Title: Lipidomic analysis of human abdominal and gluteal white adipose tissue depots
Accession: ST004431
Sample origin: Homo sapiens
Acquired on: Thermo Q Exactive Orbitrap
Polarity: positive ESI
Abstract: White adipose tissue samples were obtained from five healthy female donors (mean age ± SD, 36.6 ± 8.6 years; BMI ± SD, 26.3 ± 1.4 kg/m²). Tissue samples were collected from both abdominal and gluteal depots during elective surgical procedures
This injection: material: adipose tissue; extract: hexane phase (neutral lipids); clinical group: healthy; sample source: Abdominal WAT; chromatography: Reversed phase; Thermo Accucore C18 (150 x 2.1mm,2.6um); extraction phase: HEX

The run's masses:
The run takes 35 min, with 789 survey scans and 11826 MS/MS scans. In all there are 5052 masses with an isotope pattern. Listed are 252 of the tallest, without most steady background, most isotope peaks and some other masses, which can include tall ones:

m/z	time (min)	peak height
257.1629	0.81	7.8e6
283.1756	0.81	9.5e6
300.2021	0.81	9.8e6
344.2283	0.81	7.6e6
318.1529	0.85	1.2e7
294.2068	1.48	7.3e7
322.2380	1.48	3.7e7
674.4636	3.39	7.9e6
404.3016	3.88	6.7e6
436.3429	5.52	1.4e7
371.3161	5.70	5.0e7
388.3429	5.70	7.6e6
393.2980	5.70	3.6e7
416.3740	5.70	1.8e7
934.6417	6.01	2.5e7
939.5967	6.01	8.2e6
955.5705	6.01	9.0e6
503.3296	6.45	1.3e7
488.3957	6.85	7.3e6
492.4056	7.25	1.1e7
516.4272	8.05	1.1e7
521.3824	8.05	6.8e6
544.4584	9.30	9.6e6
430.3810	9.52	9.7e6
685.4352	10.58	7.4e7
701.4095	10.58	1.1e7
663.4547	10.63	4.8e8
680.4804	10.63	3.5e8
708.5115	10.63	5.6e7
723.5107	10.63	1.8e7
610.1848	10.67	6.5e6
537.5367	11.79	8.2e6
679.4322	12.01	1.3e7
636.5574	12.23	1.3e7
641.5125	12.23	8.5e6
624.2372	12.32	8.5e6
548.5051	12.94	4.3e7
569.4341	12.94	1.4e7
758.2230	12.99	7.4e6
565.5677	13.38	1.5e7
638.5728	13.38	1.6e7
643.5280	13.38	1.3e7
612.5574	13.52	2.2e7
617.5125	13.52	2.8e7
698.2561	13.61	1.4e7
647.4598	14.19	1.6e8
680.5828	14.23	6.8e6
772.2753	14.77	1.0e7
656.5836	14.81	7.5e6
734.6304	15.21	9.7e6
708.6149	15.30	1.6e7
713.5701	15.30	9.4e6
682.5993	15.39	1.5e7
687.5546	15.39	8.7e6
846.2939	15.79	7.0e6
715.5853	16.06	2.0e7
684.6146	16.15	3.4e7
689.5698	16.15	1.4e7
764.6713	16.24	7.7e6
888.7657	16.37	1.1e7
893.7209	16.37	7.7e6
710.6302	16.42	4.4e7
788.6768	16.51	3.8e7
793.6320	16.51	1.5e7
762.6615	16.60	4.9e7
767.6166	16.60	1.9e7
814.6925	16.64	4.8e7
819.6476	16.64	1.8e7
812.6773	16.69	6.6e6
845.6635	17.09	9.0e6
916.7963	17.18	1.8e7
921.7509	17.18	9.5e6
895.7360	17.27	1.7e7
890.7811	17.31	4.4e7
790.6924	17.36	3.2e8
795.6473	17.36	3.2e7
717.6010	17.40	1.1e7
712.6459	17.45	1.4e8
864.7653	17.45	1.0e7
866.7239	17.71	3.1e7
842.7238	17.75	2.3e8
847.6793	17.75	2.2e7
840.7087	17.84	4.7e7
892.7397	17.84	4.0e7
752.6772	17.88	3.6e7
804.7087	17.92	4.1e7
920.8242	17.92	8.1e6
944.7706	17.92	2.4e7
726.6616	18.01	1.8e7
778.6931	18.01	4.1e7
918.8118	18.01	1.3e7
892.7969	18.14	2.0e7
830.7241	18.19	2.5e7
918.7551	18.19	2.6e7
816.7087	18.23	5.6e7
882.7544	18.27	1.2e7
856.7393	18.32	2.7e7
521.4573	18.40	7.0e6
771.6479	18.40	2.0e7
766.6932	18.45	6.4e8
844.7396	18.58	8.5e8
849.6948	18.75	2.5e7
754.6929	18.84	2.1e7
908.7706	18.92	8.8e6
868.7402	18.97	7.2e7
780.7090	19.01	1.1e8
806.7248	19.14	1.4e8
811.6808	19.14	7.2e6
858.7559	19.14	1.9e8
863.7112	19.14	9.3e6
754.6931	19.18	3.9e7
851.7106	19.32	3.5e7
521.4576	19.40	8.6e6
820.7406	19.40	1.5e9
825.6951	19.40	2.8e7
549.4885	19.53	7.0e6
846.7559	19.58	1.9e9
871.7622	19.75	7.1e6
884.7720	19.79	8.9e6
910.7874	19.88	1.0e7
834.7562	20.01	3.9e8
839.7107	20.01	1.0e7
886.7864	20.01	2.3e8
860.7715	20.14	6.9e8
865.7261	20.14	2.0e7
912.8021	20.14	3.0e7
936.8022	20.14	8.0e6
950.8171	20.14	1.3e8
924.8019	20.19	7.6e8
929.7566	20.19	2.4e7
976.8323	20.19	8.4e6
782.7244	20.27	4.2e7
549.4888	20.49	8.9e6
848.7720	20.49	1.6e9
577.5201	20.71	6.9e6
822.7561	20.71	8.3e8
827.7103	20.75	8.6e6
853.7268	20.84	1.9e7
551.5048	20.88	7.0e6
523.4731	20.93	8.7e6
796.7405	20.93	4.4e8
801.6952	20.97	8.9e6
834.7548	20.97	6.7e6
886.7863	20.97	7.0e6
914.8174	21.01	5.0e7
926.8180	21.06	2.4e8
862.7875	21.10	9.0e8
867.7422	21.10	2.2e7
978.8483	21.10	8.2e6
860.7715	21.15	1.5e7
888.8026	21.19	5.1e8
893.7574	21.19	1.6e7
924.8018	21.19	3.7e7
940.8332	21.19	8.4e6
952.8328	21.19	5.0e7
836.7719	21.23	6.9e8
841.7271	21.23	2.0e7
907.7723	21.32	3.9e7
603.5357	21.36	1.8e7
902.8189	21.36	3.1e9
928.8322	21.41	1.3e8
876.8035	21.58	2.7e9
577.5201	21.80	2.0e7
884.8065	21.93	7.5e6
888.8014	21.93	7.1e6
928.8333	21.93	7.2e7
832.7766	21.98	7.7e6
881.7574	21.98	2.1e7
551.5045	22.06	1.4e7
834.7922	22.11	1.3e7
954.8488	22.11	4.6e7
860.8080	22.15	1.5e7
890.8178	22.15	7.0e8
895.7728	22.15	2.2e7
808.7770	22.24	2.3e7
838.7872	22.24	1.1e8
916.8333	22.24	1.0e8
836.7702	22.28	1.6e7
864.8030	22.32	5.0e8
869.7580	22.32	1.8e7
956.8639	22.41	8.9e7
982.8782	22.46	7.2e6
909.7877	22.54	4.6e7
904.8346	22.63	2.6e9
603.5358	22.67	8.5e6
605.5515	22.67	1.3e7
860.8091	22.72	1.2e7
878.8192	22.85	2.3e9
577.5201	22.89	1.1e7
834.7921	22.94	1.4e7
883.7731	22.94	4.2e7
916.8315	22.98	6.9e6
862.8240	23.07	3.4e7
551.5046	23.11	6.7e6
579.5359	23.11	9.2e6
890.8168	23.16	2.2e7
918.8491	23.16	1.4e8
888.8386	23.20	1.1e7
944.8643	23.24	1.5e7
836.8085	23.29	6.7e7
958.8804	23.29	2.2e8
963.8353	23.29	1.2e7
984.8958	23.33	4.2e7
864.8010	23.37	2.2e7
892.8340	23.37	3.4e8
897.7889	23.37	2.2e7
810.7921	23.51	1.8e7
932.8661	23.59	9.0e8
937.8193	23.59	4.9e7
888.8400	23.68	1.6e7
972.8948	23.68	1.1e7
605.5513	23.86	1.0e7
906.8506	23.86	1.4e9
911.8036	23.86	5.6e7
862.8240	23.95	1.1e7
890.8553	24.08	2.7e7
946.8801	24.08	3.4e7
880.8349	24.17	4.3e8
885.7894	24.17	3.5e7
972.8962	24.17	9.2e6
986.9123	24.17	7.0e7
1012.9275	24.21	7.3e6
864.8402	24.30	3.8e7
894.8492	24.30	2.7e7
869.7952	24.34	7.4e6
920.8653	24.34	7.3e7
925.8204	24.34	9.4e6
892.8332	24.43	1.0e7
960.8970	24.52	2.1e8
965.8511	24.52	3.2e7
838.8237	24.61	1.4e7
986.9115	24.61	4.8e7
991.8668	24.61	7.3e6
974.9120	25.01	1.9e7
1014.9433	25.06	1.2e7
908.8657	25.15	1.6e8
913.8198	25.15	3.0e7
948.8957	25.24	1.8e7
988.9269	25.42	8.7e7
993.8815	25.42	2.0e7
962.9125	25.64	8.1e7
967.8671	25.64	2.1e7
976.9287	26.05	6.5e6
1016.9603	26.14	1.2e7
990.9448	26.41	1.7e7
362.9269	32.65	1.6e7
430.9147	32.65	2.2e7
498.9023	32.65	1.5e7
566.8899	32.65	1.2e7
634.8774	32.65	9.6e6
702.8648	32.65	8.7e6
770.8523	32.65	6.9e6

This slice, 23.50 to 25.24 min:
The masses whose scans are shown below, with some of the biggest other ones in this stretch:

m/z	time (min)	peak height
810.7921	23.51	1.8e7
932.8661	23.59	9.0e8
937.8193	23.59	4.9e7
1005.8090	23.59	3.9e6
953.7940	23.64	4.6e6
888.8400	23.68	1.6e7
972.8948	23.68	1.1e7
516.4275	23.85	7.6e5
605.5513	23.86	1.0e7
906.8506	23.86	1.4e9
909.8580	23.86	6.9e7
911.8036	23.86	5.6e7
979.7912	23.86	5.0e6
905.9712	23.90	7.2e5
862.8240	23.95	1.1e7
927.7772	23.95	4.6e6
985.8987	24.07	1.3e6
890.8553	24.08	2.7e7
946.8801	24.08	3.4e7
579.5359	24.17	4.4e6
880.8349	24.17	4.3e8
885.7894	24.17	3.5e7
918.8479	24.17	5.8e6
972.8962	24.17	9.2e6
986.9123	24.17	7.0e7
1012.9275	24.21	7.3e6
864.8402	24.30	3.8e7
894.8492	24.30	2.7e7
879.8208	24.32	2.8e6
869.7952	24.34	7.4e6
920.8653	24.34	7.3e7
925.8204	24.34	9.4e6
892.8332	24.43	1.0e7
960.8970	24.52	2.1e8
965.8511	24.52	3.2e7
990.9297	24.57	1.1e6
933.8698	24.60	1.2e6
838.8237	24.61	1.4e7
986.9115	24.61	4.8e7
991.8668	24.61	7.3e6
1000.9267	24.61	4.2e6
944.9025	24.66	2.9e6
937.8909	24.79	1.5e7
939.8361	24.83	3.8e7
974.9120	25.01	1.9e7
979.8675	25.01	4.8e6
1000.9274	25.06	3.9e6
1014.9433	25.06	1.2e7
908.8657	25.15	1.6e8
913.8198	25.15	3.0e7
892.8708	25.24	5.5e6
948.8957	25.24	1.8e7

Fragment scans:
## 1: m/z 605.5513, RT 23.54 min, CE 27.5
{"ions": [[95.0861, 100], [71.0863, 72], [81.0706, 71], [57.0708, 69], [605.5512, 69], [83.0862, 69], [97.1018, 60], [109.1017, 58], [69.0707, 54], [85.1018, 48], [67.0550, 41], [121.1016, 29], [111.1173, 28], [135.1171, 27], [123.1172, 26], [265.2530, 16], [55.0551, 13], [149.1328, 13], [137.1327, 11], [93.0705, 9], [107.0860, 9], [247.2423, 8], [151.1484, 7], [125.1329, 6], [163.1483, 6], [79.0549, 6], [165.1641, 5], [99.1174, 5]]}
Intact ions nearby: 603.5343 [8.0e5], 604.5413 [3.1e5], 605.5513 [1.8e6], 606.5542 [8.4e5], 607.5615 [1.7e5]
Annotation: The ion is C39H73O4+. Estimated probability 1.00. Likely class: Glycerolipids.
Annotated peaks: 55.0551 C4H7+; 57.0708 C4H9+; 67.0550 C5H7+; 69.0707 C5H9+; 71.0863 C5H11+; 79.0549 C6H7+; 81.0706 C6H9+; 83.0862 C6H11+; 85.1018 C6H13+; 93.0705 C7H9+; 95.0861 C7H11+; 97.1018 C7H13+; 99.1174 C7H15+; 107.0860 C8H11+; 109.1017 C8H13+; 111.1173 C8H15+; 125.1329 C9H17+; 151.1484 C11H19+; 163.1483 C12H19+; 165.1641 C12H21+; 247.2423 C18H31+; 265.2530 C18H33O+; 605.5512 C39H73O4+ (precursor)

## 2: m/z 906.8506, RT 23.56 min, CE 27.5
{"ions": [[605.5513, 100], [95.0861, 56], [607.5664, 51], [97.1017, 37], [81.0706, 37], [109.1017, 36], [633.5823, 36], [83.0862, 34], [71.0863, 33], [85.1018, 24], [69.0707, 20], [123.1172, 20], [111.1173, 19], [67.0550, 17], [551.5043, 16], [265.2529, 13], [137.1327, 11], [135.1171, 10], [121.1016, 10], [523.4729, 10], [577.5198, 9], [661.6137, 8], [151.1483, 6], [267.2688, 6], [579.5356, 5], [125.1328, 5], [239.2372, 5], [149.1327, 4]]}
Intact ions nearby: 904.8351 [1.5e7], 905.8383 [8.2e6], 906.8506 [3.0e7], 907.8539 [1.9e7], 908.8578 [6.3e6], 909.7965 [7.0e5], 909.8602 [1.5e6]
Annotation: Lipid: TG 54:1 (C57H108O6, [M+NH4]+).
Annotated peaks: 67.0550 C5H7+; 69.0707 C5H9+; 71.0863 C5H11+; 81.0706 C6H9+; 83.0862 C6H11+; 85.1018 C6H13+; 95.0861 C7H11+; 97.1017 C7H13+; 109.1017 C8H13+; 111.1173 C8H15+; 125.1328 C9H17+; 151.1483 C11H19+; 239.2372 C16H31O+; 265.2529 C18H33O+; 267.2688 C18H35O+; 523.4729 C33H63O4+; 551.5043 C35H67O4+; 577.5198 C37H69O4+; 579.5356 C37H71O4+; 605.5513 C39H73O4+

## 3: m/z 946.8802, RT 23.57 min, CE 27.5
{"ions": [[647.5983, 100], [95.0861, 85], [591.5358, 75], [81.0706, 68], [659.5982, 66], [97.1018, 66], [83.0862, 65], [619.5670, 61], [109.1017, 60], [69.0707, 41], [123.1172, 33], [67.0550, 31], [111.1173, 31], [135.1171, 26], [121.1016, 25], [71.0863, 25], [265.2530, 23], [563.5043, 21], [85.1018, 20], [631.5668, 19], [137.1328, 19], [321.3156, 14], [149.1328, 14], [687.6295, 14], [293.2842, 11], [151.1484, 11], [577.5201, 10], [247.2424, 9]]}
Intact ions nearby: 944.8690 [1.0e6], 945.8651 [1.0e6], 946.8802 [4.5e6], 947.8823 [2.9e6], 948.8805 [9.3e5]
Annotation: triacylglycerol; TG 57:2; C60H112O6; [M+NH4]+.
Annotated peaks: 67.0550 C5H7+; 69.0707 C5H9+; 71.0863 C5H11+; 81.0706 C6H9+; 83.0862 C6H11+; 85.1018 C6H13+; 95.0861 C7H11+; 97.1018 C7H13+; 109.1017 C8H13+; 111.1173 C8H15+; 151.1484 C11H19+; 247.2424 C18H31+; 265.2530 C18H33O+; 321.3156 C22H41O+; 563.5043 C36H67O4+; 577.5201 C37H69O4+; 591.5358 C38H71O4+; 619.5670 C40H75O4+; 631.5668 C41H75O4+; 647.5983 C42H79O4+; 659.5982 C43H79O4+; 687.6295 C45H83O4+

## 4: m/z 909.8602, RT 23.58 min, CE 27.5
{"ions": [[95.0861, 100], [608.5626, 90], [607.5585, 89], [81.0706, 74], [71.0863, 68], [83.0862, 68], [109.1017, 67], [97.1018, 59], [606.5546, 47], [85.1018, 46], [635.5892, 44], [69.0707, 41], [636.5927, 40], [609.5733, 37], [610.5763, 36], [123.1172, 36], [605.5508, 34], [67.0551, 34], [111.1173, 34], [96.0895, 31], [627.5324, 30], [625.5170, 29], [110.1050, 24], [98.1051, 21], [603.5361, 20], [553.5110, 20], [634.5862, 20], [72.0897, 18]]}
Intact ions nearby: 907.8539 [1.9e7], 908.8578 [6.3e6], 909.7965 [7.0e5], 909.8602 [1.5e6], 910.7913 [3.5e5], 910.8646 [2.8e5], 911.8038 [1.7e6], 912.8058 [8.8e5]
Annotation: The ion is C56H113N2O6+. Another ion of the same compound would help confirm this. Estimated probability 0.98.
Annotated peaks: 67.0551 C5H7+; 69.0707 C5H9+; 71.0863 C5H11+; 81.0706 C6H9+; 83.0862 C6H11+; 85.1018 C6H13+; 95.0861 C7H11+; 97.1018 C7H13+; 109.1017 C8H13+; 111.1173 C8H15+; 605.5508 C34H73N2O6+; 608.5626 C38H74NO4+; 627.5324 C36H71N2O6+

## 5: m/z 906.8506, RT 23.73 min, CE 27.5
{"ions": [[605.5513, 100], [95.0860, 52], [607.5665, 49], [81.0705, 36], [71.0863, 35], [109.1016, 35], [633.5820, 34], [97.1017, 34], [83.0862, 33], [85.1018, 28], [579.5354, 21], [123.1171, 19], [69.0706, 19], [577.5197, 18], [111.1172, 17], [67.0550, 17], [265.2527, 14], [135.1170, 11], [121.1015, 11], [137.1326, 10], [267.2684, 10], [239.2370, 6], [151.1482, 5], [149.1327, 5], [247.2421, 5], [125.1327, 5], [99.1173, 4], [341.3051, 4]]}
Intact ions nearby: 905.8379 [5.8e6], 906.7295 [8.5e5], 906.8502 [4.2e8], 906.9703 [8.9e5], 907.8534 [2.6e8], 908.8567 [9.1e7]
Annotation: Lipid: TG 54:1 (C57H108O6, [M+NH4]+). Sum composition; the individual chains are not resolved.
Annotated peaks: 67.0550 C5H7+; 69.0706 C5H9+; 71.0863 C5H11+; 81.0705 C6H9+; 83.0862 C6H11+; 85.1018 C6H13+; 95.0860 C7H11+; 97.1017 C7H13+; 109.1016 C8H13+; 111.1172 C8H15+; 125.1327 C9H17+; 151.1482 C11H19+; 579.5354 C37H71O4+; 605.5513 C39H73O4+

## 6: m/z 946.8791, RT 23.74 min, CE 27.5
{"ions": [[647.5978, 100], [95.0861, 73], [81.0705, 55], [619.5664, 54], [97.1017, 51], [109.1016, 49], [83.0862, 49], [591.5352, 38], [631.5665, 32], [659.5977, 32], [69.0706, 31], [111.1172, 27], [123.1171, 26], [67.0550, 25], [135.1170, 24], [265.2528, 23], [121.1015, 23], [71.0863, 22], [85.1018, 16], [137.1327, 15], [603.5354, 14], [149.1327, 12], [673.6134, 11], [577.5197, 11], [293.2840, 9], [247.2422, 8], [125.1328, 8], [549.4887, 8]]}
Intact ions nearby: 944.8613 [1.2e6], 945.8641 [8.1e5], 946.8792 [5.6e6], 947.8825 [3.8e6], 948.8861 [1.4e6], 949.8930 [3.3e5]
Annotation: triacylglycerol; TG 57:2; C60H112O6; [M+NH4]+.
Annotated peaks: 67.0550 C5H7+; 69.0706 C5H9+; 71.0863 C5H11+; 81.0705 C6H9+; 83.0862 C6H11+; 85.1018 C6H13+; 95.0861 C7H11+; 97.1017 C7H13+; 109.1016 C8H13+; 111.1172 C8H15+; 125.1328 C9H17+; 549.4887 C35H65O4+

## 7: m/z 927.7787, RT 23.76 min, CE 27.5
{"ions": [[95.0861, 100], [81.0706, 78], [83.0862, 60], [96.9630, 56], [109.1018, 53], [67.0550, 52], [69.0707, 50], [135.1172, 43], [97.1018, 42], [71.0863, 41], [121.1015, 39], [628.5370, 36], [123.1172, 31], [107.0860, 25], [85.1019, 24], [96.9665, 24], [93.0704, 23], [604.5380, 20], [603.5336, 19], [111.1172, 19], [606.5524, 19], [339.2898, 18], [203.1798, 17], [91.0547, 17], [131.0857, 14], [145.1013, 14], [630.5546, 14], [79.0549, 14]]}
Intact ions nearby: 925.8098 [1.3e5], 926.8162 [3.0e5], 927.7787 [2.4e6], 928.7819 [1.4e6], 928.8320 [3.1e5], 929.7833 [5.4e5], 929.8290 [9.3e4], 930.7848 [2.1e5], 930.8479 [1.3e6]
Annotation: Comes out with scan 2, and the two masses fit one molecule, C57H108O6, as [M+NH4]+ there and [M+K]+ here. So this ion is probably C57H108KO6+.
Annotated peaks: 67.0550 C5H7+; 69.0707 C5H9+; 71.0863 C5H11+; 79.0549 C6H7+; 81.0706 C6H9+; 83.0862 C6H11+; 85.1019 C6H13+; 91.0547 C7H7+; 93.0704 C7H9+; 95.0861 C7H11+; 97.1018 C7H13+; 107.0860 C8H11+; 109.1018 C8H13+; 111.1172 C8H15+; 131.0857 C10H11+; 145.1013 C11H13+; 203.1798 C15H23+; 339.2898 C21H39O3+; 604.5380 C41H73K+•; 606.5524 C41H75K+•

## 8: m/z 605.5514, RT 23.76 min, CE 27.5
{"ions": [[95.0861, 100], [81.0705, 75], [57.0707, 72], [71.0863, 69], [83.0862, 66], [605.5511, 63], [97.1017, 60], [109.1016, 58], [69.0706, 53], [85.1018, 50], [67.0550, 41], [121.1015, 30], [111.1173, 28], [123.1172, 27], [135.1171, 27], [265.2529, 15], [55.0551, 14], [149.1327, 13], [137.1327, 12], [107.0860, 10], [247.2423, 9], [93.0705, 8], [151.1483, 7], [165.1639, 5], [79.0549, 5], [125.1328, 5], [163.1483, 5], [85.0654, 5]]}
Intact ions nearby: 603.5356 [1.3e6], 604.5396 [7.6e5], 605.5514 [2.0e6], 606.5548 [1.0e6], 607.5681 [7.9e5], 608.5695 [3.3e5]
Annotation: This mass peaks at the same time as that of scan 2, which has this ion among its fragments, so it may be a piece formed before the scan. Without that clue: The ion is C39H73O4+. Estimated probability 1.00. Likely class: Glycerolipids.
Annotated peaks: 55.0551 C4H7+; 57.0707 C4H9+; 67.0550 C5H7+; 69.0706 C5H9+; 71.0863 C5H11+; 79.0549 C6H7+; 81.0705 C6H9+; 83.0862 C6H11+; 85.0654 C5H9O+; 85.1018 C6H13+; 93.0705 C7H9+; 95.0861 C7H11+; 97.1017 C7H13+; 107.0860 C8H11+; 109.1016 C8H13+; 111.1173 C8H15+; 125.1328 C9H17+; 151.1483 C11H19+; 163.1483 C12H19+; 165.1639 C12H21+; 247.2423 C18H31+; 605.5511 C39H73O4+ (precursor)

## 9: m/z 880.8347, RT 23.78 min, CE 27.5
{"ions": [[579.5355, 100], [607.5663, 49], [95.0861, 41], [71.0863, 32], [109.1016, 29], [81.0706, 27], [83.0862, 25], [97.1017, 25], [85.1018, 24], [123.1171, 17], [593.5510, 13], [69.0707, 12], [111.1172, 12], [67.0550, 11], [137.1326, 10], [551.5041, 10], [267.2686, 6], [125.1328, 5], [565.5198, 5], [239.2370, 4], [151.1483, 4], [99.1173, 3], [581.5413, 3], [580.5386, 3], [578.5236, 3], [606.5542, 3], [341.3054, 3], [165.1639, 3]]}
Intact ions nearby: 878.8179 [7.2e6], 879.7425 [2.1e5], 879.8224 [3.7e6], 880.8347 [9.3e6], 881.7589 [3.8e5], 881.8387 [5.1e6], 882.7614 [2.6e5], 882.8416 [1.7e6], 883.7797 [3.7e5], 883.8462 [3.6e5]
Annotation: triacylglycerol; TG 52:0; C55H106O6; [M+NH4]+.
Annotated peaks: 67.0550 C5H7+; 69.0707 C5H9+; 71.0863 C5H11+; 81.0706 C6H9+; 83.0862 C6H11+; 85.1018 C6H13+; 95.0861 C7H11+; 97.1017 C7H13+; 109.1016 C8H13+; 111.1172 C8H15+; 125.1328 C9H17+; 151.1483 C11H19+; 267.2686 C18H35O+; 551.5041 C35H67O4+; 565.5198 C36H69O4+; 579.5355 C37H71O4+

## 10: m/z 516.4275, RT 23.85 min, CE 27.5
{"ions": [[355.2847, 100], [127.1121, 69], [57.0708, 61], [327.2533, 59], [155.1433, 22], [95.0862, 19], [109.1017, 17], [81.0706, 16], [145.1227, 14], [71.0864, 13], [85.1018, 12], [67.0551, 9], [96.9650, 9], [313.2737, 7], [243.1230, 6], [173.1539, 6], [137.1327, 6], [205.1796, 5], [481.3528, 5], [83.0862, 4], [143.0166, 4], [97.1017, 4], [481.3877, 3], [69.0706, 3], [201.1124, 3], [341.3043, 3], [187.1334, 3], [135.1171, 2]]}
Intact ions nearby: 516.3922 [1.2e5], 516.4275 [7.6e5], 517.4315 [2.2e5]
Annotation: The ion is C29H58NO6+. Estimated probability 1.00. Likely class: Glycerolipids.
Annotated peaks: 57.0708 C4H9+; 67.0551 C5H7+; 71.0864 C5H11+; 81.0706 C6H9+; 83.0862 C6H11+; 85.1018 C6H13+; 95.0862 C7H11+; 109.1017 C8H13+; 127.1121 C8H15O+; 145.1227 C8H17O2+; 155.1433 C10H19O+; 173.1539 C10H21O2+; 243.1230 C12H19O5+

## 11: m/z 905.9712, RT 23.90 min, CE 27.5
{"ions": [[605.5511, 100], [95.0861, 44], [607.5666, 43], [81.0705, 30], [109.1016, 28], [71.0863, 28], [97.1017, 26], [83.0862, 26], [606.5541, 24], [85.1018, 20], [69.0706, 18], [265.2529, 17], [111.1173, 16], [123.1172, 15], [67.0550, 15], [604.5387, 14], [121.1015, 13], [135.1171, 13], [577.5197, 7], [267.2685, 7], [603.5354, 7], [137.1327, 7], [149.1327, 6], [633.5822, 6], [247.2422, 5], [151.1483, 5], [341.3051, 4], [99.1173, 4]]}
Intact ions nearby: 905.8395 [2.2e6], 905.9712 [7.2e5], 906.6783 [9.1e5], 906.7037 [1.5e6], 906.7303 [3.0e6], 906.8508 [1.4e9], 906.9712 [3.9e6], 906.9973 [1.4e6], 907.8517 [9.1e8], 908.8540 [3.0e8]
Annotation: Low-mass fragments fit 111.1173 C8H15+, 109.1016 C8H13+, 97.1017 C7H13+, 95.0861 C7H11+, 85.1018 C6H13+, 83.0862 C6H11+, 81.0705 C6H9+, 71.0863 C5H11+, 69.0706 C5H9+, 67.0550 C5H7+. No formula scored well. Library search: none. The spectrum may be mixed.

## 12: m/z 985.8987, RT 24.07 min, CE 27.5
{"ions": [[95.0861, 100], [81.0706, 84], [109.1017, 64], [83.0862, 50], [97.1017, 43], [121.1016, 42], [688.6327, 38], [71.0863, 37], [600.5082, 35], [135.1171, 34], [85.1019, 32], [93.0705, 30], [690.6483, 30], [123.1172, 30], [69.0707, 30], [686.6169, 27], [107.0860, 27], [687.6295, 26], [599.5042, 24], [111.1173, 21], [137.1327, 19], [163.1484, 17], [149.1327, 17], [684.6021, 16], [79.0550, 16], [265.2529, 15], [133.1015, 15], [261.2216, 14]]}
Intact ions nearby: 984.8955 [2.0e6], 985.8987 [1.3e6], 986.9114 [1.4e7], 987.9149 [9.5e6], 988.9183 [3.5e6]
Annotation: Tentative composition C63H118NO6+.

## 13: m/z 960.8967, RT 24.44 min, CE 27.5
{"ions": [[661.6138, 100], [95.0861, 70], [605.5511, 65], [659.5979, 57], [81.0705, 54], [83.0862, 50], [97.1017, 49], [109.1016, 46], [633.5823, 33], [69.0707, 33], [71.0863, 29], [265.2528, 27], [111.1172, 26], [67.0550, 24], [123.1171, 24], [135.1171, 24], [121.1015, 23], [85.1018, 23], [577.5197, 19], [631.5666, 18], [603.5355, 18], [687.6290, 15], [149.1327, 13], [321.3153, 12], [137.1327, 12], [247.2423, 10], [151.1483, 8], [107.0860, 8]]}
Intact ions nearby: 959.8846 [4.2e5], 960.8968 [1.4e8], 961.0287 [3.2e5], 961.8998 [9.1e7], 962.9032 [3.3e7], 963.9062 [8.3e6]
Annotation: Level 3: TG 58:2 | C61H114O6 | [M+NH4]+.
Annotated peaks: 67.0550 C5H7+; 69.0707 C5H9+; 71.0863 C5H11+; 81.0705 C6H9+; 83.0862 C6H11+; 85.1018 C6H13+; 95.0861 C7H11+; 97.1017 C7H13+; 107.0860 C8H11+; 109.1016 C8H13+; 111.1172 C8H15+; 151.1483 C11H19+; 247.2423 C18H31+; 603.5355 C39H71O4+; 605.5511 C39H73O4+; 661.6138 C43H81O4+

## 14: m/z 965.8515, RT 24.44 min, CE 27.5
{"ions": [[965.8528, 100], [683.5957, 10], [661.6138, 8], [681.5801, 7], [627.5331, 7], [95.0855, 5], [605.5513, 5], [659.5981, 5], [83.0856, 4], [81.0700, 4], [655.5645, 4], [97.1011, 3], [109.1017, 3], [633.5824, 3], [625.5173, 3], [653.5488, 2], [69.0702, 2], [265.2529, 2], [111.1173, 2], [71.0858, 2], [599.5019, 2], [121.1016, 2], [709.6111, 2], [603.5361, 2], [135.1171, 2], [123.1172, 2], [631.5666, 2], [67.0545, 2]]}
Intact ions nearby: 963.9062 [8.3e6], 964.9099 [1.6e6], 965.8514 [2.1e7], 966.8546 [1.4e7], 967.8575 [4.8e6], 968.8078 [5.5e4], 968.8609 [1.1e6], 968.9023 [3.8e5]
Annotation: Comes out with scan 13, and the two masses fit one molecule, C61H114O6, as [M+NH4]+ there and [M+Na]+ here. The ion is then C61H114NaO6+.
Annotated peaks: 67.0545 C5H7+; 69.0702 C5H9+; 71.0858 C5H11+; 81.0700 C6H9+; 83.0856 C6H11+; 95.0855 C7H11+; 97.1011 C7H13+; 109.1017 C8H13+; 111.1173 C8H15+; 265.2529 C18H33O+; 599.5019 C37H68NaO4+; 627.5331 C39H72NaO4+; 631.5666 C39H76NaO4+; 653.5488 C41H74NaO4+; 655.5645 C41H76NaO4+; 681.5801 C43H78NaO4+; 683.5957 C43H80NaO4+; 965.8528 C61H114NaO6+ (precursor)

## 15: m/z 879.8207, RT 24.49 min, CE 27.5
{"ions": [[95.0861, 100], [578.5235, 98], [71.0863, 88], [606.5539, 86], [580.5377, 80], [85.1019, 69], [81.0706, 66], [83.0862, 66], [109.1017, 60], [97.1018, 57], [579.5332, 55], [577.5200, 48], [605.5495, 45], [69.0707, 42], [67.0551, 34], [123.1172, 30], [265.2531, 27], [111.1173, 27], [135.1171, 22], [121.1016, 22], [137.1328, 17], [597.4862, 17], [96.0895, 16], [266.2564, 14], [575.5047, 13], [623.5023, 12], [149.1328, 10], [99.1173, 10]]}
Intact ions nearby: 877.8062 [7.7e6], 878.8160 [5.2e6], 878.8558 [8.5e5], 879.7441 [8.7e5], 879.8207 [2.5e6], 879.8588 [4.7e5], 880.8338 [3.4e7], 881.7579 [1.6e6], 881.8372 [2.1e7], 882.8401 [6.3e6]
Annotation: Low-mass fragments fit 111.1173 C8H15+, 109.1017 C8H13+, 99.1173 C7H15+, 97.1018 C7H13+, 95.0861 C7H11+, 85.1019 C6H13+, 83.0862 C6H11+, 81.0706 C6H9+, 71.0863 C5H11+, 69.0707 C5H9+, 67.0551 C5H7+. No formula scored well. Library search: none.

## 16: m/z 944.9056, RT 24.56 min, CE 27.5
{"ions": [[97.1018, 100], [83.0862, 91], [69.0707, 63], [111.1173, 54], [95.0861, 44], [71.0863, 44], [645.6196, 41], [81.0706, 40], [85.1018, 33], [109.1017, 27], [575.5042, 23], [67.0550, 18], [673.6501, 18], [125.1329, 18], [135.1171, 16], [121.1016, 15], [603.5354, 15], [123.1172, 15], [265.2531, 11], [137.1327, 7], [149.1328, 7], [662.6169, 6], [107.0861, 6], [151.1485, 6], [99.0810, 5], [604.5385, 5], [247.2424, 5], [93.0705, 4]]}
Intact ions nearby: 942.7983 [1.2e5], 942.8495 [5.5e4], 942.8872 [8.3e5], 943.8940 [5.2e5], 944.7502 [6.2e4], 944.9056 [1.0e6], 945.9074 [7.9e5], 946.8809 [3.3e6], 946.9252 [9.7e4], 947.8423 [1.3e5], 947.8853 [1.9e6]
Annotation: Tentative composition C61H118NO5+.
Annotated peaks: 67.0550 C5H7+; 69.0707 C5H9+; 71.0863 C5H11+; 81.0706 C6H9+; 83.0862 C6H11+; 85.1018 C6H13+; 93.0705 C7H9+; 95.0861 C7H11+; 97.1018 C7H13+; 99.0810 C6H11O+; 107.0861 C8H11+; 109.1017 C8H13+; 111.1173 C8H15+; 125.1329 C9H17+; 151.1485 C11H19+; 247.2424 C18H31+; 265.2531 C18H33O+; 575.5042 C37H67O4+; 645.6196 C43H81O3+

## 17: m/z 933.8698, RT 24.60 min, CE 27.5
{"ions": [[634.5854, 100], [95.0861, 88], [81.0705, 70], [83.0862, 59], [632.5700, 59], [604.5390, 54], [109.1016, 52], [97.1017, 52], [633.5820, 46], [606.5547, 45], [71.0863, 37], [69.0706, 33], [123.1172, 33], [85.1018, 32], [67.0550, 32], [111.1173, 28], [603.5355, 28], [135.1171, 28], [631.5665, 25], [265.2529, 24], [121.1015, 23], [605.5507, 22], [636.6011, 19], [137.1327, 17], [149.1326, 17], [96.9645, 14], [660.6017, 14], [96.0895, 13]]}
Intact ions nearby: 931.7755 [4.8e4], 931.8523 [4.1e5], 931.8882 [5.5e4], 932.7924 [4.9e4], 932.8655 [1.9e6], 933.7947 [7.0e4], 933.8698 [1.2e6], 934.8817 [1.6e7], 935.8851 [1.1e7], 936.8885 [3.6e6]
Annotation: The ion is C59H114NO6+. Estimated probability 0.98. Likely class: Glycerolipids. The selected precursor is its M+1 isotope peak.

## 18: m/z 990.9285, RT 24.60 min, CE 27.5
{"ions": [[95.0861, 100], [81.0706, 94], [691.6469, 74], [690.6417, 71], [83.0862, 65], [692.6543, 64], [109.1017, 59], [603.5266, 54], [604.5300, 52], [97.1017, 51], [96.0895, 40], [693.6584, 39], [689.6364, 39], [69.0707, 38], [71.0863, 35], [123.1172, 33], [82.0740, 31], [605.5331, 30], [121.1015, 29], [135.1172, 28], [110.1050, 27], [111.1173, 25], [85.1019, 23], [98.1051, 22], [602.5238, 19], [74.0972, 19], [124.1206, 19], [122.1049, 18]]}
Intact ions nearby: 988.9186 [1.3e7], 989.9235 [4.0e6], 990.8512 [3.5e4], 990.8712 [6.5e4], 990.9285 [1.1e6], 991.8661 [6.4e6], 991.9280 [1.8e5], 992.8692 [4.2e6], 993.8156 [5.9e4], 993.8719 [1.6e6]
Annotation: Low-mass fragments fit 111.1173 C8H15+, 109.1017 C8H13+, 97.1017 C7H13+, 95.0861 C7H11+, 85.1019 C6H13+, 83.0862 C6H11+, 81.0706 C6H9+, 74.0972 C4H12N+, 71.0863 C5H11+, 69.0707 C5H9+. No formula scored well. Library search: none.

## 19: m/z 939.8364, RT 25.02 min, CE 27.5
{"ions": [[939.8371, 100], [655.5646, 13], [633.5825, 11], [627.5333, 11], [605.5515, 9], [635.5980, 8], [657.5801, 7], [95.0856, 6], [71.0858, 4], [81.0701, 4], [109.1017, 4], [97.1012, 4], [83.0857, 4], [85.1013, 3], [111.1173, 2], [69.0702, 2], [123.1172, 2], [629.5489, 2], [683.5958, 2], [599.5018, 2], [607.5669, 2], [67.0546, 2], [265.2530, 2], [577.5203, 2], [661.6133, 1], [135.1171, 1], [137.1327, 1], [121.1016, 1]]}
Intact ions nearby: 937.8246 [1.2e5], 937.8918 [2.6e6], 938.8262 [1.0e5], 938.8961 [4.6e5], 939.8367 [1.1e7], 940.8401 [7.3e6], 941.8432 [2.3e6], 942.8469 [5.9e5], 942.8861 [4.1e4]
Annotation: Likely formula C59H112O6 ([M+Na]+, ion C59H112NaO6+). Estimated probability 0.80. Likely class: Glycerolipids.
Annotated peaks: 67.0546 C5H7+; 69.0702 C5H9+; 71.0858 C5H11+; 81.0701 C6H9+; 83.0857 C6H11+; 85.1013 C6H13+; 95.0856 C7H11+; 97.1012 C7H13+; 109.1017 C8H13+; 111.1173 C8H15+; 265.2530 C18H33O+; 599.5018 C37H68NaO4+; 627.5333 C39H72NaO4+; 629.5489 C39H74NaO4+; 635.5980 C39H80NaO4+; 655.5646 C41H76NaO4+; 657.5801 C41H78NaO4+; 661.6133 C41H82NaO4+; 683.5958 C43H80NaO4+; 939.8371 C59H112NaO6+ (precursor)

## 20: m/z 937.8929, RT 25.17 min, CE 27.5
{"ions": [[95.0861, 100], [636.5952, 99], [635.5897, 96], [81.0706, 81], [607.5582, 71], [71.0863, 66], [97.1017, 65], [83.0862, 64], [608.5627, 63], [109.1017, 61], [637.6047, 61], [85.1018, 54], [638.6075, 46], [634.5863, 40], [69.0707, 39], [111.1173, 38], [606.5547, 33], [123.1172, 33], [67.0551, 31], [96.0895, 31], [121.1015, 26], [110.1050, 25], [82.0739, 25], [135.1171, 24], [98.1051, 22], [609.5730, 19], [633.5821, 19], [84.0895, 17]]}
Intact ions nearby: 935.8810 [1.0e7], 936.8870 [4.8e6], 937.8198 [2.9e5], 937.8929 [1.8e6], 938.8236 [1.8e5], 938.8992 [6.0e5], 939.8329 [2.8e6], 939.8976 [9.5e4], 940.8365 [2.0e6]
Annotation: Tentative composition C58H117N2O6+. Another ion of the same compound would help confirm this. Estimated probability 0.64.
Annotated peaks: 67.0551 C5H7+; 69.0707 C5H9+; 71.0863 C5H11+; 81.0706 C6H9+; 83.0862 C6H11+; 85.1018 C6H13+; 95.0861 C7H11+; 97.1017 C7H13+; 109.1017 C8H13+; 111.1173 C8H15+; 608.5627 C38H74NO4+; 633.5821 C36H77N2O6+; 636.5952 C40H78NO4+

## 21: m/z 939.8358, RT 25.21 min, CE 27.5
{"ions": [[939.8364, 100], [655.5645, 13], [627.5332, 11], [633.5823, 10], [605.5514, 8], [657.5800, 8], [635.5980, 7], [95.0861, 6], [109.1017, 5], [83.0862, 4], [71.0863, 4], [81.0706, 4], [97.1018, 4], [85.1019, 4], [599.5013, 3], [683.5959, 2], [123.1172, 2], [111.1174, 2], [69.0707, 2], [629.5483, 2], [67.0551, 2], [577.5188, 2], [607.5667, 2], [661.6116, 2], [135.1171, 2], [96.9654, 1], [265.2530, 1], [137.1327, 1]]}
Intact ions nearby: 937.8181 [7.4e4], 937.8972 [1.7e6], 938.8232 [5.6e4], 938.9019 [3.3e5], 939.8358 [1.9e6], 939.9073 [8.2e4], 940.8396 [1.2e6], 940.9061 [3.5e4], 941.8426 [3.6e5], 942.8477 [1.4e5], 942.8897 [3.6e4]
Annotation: Likely formula C59H112O6 ([M+Na]+, ion C59H112NaO6+). Estimated probability 0.80. Likely class: Glycerolipids.
Annotated peaks: 67.0551 C5H7+; 69.0707 C5H9+; 71.0863 C5H11+; 81.0706 C6H9+; 83.0862 C6H11+; 85.1019 C6H13+; 95.0861 C7H11+; 97.1018 C7H13+; 109.1017 C8H13+; 111.1174 C8H15+; 265.2530 C18H33O+; 577.5188 C35H70NaO4+; 627.5332 C39H72NaO4+; 633.5823 C39H78NaO4+; 635.5980 C39H80NaO4+; 655.5645 C41H76NaO4+; 657.5800 C41H78NaO4+; 661.6116 C41H82NaO4+; 683.5959 C43H80NaO4+; 939.8364 C59H112NaO6+ (precursor)

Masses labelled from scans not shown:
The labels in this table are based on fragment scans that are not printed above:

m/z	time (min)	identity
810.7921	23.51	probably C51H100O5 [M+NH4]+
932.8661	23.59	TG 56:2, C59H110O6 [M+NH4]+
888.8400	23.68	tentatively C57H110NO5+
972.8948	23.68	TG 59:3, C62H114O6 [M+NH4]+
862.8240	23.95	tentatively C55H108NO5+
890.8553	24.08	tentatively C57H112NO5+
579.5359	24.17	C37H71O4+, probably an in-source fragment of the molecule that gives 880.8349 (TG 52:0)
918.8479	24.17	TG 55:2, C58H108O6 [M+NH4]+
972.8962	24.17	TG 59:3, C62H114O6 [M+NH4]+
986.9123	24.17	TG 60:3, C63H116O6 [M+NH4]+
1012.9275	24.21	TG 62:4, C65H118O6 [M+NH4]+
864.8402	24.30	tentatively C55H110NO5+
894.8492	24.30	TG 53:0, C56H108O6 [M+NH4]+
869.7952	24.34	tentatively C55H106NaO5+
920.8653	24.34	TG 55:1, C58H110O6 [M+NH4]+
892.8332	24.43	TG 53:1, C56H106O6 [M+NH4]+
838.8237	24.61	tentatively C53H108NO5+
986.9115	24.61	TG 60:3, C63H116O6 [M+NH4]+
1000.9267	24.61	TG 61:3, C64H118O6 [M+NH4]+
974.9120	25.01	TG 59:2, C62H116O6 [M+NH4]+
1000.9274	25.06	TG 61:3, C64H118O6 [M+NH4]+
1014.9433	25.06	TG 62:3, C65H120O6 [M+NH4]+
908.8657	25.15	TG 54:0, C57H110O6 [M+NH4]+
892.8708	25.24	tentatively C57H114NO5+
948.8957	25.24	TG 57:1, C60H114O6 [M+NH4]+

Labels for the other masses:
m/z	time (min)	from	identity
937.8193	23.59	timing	probably [M+Na]+ of the molecule that gives 932.8661 (TG 56:2)
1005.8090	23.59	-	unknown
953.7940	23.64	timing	probably [M+K]+ of the molecule that gives 932.8661 (TG 56:2)
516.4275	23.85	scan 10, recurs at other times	C29H58NO6+ (perhaps background, or a peak's tail)
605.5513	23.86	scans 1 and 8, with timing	C39H73O4+, probably an in-source fragment of the molecule that gives 906.8506 (TG 54:1)
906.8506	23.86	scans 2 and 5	TG 54:1, C57H108O6 [M+NH4]+
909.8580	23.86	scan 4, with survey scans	probably an isotope peak of 906.8506, and not the ion that its scan alone suggests
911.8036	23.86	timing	probably [M+Na]+ of the molecule that gives 906.8506 (TG 54:1)
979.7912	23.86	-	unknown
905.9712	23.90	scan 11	unknown
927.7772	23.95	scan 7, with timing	probably [M+K]+ of the molecule that gives 906.8506 (TG 54:1)
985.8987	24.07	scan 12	perhaps an isotope peak of C63H118NO6+
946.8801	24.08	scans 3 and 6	TG 57:2, C60H112O6 [M+NH4]+
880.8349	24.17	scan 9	TG 52:0, C55H106O6 [M+NH4]+
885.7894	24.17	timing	probably [M+Na]+ of the molecule that gives 880.8349 (TG 52:0)
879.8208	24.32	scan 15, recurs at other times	unknown (perhaps background, or a peak's tail)
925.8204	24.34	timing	probably [M+Na]+ of the molecule that gives 920.8653 (TG 55:1)
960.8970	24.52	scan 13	TG 58:2, C61H114O6 [M+NH4]+
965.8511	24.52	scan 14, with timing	probably [M+Na]+ of the molecule that gives 960.8970 (TG 58:2)
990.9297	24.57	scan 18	unknown
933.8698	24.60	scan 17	perhaps an isotope peak of C59H114NO6+
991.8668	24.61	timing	probably [M+Na]+ of the molecule that gives 986.9115 (TG 60:3)
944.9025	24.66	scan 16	tentatively C61H118NO5+
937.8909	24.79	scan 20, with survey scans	probably an isotope peak of 934.8819, and not the ion that its scan alone suggests
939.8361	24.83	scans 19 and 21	probably C59H112O6 [M+Na]+
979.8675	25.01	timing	probably [M+Na]+ of the molecule that gives 974.9120 (TG 59:2)
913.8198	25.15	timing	probably [M+Na]+ of the molecule that gives 908.8657 (TG 54:0)

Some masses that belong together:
- At 23.59 min, 3 masses probably come from one molecule, TG 56:2 (C59H110O6): 932.8661 [M+NH4]+, 937.8193 [M+Na]+ and 953.7940 [M+K]+.
- At 23.86 min, 4 masses probably come from one molecule, TG 54:1 (C57H108O6): 906.8506 [M+NH4]+, 911.8036 [M+Na]+, 927.7772 [M+K]+ and 605.5513 fragment.
- At 24.17 min, 3 masses probably come from one molecule, TG 52:0 (C55H106O6): 880.8349 [M+NH4]+, 885.7894 [M+Na]+ and 579.5359 fragment.
- At 24.34 min, 2 masses probably come from one molecule, TG 55:1 (C58H110O6): 920.8653 [M+NH4]+ and 925.8204 [M+Na]+.
- At 24.52 min, 2 masses probably come from one molecule, TG 58:2 (C61H114O6): 960.8970 [M+NH4]+ and 965.8511 [M+Na]+.
- At 24.61 min, 2 masses probably come from one molecule, TG 60:3 (C63H116O6): 986.9115 [M+NH4]+ and 991.8668 [M+Na]+.
- At 25.01 min, 2 masses probably come from one molecule, TG 59:2 (C62H116O6): 974.9120 [M+NH4]+ and 979.8675 [M+Na]+.
- At 25.15 min, 2 masses probably come from one molecule, TG 54:0 (C57H110O6): 908.8657 [M+NH4]+ and 913.8198 [M+Na]+.